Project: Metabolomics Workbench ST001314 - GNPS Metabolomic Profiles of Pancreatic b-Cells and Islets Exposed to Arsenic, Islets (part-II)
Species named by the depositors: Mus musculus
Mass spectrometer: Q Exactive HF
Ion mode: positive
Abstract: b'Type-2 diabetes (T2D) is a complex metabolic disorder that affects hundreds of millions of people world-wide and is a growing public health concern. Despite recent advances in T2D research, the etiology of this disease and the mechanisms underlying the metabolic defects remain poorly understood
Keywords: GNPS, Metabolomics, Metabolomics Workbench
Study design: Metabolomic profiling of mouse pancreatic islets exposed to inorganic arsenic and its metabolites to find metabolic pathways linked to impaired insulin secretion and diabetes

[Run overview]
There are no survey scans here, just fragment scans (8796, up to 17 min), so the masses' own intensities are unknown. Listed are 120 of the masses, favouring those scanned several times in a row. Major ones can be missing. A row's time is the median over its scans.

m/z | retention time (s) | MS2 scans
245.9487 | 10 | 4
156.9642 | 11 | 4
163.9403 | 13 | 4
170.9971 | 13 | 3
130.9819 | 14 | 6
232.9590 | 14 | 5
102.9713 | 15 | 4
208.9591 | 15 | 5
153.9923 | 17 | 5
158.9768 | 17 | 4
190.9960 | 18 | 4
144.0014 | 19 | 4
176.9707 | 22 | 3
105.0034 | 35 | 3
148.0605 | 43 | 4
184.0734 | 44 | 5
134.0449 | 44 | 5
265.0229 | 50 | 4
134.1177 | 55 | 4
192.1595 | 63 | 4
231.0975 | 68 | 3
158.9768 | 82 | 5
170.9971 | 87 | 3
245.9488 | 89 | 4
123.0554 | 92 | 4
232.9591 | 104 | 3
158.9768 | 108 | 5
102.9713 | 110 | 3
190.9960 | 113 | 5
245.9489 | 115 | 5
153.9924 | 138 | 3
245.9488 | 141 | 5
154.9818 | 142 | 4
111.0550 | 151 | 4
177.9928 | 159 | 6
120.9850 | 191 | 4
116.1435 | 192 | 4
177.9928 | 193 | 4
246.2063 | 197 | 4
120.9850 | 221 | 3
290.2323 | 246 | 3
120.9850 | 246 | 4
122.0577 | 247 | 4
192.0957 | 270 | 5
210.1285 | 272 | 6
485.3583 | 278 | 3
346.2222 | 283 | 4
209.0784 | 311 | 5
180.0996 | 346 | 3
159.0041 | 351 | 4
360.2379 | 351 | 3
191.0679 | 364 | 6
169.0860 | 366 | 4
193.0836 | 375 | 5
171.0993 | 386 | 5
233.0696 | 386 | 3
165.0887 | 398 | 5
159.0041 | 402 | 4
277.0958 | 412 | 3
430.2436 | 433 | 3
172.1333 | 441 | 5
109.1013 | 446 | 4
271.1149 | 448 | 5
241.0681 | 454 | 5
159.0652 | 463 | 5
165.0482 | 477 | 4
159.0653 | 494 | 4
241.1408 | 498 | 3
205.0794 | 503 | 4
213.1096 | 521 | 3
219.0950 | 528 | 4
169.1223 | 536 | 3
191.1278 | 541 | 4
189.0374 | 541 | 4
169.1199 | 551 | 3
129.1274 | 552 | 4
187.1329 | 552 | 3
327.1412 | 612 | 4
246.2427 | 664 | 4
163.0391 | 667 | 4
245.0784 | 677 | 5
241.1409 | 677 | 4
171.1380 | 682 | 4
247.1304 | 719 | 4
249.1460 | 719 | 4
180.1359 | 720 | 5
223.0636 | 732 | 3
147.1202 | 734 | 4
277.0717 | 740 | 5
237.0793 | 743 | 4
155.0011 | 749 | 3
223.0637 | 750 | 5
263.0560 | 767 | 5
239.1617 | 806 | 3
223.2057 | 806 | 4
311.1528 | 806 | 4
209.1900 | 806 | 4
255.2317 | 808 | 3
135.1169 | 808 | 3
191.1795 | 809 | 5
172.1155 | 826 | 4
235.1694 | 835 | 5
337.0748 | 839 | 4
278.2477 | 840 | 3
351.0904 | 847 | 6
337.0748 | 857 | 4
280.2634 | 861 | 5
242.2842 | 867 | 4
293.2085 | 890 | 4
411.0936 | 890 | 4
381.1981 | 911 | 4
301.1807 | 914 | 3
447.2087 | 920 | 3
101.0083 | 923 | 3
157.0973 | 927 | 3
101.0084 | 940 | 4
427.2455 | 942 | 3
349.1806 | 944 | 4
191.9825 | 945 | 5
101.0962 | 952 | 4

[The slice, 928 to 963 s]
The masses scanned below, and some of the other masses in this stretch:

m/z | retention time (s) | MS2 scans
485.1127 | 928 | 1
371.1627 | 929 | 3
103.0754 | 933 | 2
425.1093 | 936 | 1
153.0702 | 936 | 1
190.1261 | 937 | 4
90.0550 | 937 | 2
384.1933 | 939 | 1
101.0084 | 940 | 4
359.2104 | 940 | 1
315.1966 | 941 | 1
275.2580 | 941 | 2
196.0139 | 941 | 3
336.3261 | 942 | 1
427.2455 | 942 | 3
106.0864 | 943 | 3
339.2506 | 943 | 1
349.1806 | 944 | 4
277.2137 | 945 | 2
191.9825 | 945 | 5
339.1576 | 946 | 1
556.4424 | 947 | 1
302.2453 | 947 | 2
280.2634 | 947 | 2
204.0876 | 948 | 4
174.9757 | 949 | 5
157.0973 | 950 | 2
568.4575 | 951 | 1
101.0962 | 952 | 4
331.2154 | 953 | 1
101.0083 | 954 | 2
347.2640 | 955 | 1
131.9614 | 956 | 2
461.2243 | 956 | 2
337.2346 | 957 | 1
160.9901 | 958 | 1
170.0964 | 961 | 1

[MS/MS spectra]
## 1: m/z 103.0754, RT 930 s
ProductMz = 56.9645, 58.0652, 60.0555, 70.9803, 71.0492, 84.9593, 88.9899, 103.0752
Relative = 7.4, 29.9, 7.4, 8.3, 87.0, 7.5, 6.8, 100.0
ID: C5H11O2+; most likely C5H10O2 as [M+H]+. No structure assigned. (p = 0.97).
Peaks: 71.0492 C4H7O+ (CH4O lost); 103.0752 C5H11O2+ precursor
Ranked candidates for C5H10O2 [M+H]+: 0.45 Methyl isobutyrate, COC(=O)C(C)C; 0.10 Methyl butyrate, CCCC(=O)OC; 0.45 not listed

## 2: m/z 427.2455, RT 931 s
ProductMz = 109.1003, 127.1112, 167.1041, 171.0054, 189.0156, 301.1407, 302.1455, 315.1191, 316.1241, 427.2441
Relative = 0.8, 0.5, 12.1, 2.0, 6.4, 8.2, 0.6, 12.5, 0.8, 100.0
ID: C24H36NaO5+; most likely C24H36O5 as [M+Na]+. No structure assigned. (p = 0.98). Class: Benzene and substituted derivatives.
Peaks: 109.1003 C8H13+; 127.1112 C8H15O+; 167.1041 C8H16NaO2+; 189.0156 C8H6NaO4+; 301.1407 C16H22NaO4+; 315.1191 C16H20NaO5+; 427.2441 C24H36NaO5+ precursor
Ranked candidates for C24H36O5 [M+Na]+: 0.08 CCCCC(CC)COC(=O)c1ccccc1C(=O)OCC(CC)CCC(C)=O (in silico); 0.05 2-O-octanoyl 1-O-octyl benzene-1,2-dicarboxylate, CCCCCCCCOC(=O)c1ccccc1C(=O)OC(=O)CCCCCCC; 0.87 not listed

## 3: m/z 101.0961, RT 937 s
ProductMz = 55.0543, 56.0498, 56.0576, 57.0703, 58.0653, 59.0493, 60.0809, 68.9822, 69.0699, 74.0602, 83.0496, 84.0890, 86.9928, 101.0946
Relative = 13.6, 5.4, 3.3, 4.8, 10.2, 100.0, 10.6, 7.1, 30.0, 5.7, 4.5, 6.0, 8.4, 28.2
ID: Ion formula C6H13O+; adduct and structure open. (p = 1.00). Class: Organooxygen compounds.
Peaks: 55.0543 C4H7+ (C2H6O lost); 57.0703 C4H9+ (C2H4O lost); 59.0493 C3H7O+ (C3H6 lost); 69.0699 C5H9+ (CH4O lost)

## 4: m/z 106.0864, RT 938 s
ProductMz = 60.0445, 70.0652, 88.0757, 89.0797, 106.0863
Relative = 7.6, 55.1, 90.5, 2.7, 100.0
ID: Ion formula C4H12NO2+; adduct and structure open. (p = 1.00).
Peaks: 60.0445 C2H6NO+ (C2H6O lost); 70.0652 C4H8N+ (2 H2O lost); 88.0757 C4H10NO+ (H2O lost); 106.0863 C4H12NO2+ precursor

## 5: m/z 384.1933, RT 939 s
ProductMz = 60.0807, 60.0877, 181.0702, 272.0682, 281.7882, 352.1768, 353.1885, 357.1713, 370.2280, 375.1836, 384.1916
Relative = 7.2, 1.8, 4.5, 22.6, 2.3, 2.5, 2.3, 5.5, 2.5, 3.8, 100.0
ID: [M+Na]+ of C24H27NO2; best candidate, uncertain: Octocrylene, CCCCC(CC)COC(=O)C(C#N)=C(c1ccccc1)c1ccccc1. (p = 0.67). Class: Benzene and substituted derivatives.
Peaks: 60.0807 C3H10N+; 272.0682 C16H11NNaO2+; 384.1916 C24H27NNaO2+ precursor
Ranked candidates for C24H27NO2 [M+Na]+: 0.67 Octocrylene, CCCCC(CC)COC(=O)C(C#N)=C(c1ccccc1)c1ccccc1; 0.06 octan-2-yl 2-cyano-3,3-diphenylprop-2-enoate, CCCCCCC(C)OC(=O)C(C#N)=C(c1ccccc1)c1ccccc1; 0.27 not listed

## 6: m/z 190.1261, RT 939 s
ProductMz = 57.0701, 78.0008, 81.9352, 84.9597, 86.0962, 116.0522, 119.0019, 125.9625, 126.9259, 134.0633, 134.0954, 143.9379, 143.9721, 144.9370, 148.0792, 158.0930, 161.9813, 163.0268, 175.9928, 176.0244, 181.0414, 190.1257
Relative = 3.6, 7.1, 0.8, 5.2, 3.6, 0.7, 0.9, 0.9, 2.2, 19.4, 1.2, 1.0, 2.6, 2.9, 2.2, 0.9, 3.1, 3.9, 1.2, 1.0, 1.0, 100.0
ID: Best ion formula, uncertain: C9H20NOS+. (p = 0.82).
Peaks: 57.0701 C4H9+; 78.0008 CH4NOS+; 86.0962 C5H12N+; 134.0633 C5H12NOS+ (C4H8 lost); 148.0792 C6H14NOS+ (C3H6 lost); 190.1257 C9H20NOS+ precursor

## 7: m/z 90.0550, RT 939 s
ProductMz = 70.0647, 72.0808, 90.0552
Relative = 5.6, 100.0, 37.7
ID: Ion formula C3H8NO2+; adduct and structure open.

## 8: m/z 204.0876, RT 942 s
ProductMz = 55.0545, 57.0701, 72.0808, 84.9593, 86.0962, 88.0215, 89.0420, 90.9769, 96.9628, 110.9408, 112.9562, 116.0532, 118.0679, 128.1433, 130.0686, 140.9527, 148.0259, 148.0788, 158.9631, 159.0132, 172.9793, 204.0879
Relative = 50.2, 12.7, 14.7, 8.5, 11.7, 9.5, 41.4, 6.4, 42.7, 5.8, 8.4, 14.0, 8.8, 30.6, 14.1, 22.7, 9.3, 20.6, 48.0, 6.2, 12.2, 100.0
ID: Ion formula C9H18NS2+; adduct and structure open. This ion alone may not settle the call. (p = 0.95).
Peaks: 55.0545 C4H7+; 57.0701 C4H9+; 72.0808 C4H10N+; 86.0962 C5H12N+; 88.0215 C3H6NS+; 89.0420 C4H9S+; 116.0532 C5H10NS+ (C4H8S lost); 118.0679 C5H12NS+ (C4H6S lost); 128.1433 C8H18N+ (CS2 lost); 130.0686 C6H12NS+ (C3H6S lost); 204.0879 C9H18NS2+ precursor

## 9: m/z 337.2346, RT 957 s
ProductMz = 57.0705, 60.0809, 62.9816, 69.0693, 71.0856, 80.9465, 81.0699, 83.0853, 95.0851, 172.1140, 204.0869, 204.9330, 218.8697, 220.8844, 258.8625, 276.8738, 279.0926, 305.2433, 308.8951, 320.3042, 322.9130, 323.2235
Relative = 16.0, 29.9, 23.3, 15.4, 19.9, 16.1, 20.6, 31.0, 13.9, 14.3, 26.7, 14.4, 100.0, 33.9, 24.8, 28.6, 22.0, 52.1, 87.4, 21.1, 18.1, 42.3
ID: Best ion formula, uncertain: C18H34NaO4+. This spectrum alone may not be enough to confirm it.

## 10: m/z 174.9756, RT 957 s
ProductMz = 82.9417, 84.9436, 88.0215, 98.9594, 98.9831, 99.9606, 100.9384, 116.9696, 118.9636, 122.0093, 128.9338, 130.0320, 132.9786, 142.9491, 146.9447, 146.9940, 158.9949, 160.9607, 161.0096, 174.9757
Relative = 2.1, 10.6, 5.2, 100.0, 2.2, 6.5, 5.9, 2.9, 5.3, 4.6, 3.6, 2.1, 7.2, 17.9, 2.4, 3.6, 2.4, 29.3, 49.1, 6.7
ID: Likely inorganic or metal-containing ion. (p = 0.80)

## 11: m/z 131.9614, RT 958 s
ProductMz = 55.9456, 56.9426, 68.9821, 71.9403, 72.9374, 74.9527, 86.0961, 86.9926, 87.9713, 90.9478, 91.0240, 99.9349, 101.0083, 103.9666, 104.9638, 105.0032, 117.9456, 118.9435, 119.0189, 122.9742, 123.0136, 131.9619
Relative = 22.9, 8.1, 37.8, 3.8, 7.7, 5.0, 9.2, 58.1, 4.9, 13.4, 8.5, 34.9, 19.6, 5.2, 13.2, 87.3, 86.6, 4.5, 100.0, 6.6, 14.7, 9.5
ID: Neutral losses: CH4O to 99.9349. No formula scored well. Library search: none.

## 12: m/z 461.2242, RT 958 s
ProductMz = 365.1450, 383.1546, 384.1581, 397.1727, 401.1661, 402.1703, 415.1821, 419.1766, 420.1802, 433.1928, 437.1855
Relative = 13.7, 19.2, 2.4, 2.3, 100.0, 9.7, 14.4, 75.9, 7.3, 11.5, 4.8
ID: Neutral losses: C2H4 to 433.1928, C3H6 to 419.1766, C2H6O to 415.1821. Candidate ion formulas, none certain: C19H41O8S2+, score 0.10. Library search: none.

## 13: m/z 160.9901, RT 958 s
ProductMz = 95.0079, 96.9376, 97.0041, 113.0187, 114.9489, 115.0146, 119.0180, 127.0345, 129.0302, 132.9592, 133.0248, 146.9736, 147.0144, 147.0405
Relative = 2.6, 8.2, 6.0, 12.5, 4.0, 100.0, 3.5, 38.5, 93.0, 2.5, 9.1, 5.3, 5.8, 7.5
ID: Reads as magnesium adduct ion (MgC7H5OS+). (p = 0.63)

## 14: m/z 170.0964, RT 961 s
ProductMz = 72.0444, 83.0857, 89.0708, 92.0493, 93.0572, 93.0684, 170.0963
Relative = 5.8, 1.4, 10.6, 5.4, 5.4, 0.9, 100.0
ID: Ion formula C12H12N+; adduct and structure open.

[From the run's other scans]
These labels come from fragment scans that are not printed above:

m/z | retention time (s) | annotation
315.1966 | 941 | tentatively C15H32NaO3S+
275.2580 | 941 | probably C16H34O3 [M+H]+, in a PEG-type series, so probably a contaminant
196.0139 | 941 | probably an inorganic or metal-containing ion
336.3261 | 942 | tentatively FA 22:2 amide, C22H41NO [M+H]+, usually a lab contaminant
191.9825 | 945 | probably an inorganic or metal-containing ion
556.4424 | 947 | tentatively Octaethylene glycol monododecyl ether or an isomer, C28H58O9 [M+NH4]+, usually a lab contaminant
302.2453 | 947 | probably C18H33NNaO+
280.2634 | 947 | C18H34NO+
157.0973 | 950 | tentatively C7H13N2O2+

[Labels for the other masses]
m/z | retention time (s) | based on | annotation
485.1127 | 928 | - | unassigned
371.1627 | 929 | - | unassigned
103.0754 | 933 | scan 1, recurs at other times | probably C5H10O2 [M+H]+ (perhaps background, or a peak's tail)
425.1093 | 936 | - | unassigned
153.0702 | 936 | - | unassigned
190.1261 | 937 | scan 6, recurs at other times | tentatively C9H20NOS+ (perhaps background, or a peak's tail)
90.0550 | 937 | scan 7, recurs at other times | probably C3H8NO2+ (perhaps background, or a peak's tail)
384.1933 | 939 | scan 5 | tentatively Octocrylene, C24H27NO2 [M+Na]+, usually a lab contaminant
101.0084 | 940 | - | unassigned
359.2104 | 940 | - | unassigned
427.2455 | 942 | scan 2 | probably C24H36O5 [M+Na]+
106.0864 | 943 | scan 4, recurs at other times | C4H12NO2+ (perhaps background, or a peak's tail)
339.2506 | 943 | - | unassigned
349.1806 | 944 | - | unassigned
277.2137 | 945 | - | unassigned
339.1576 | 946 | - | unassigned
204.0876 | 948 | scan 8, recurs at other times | probably C9H18NS2+ (perhaps background, or a peak's tail)
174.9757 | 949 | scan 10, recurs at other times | probably an inorganic or metal-containing ion (perhaps background, or a peak's tail)
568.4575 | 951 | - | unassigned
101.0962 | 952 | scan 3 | C6H13O+
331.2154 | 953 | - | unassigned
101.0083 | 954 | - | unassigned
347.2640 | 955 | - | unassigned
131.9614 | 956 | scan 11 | unassigned
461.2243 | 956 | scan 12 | unassigned
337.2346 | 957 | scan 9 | tentatively C18H34NaO4+
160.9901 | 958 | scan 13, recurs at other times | probably a magnesium adduct ion (perhaps background, or a peak's tail)
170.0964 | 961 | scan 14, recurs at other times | probably C12H12N+ (perhaps background, or a peak's tail)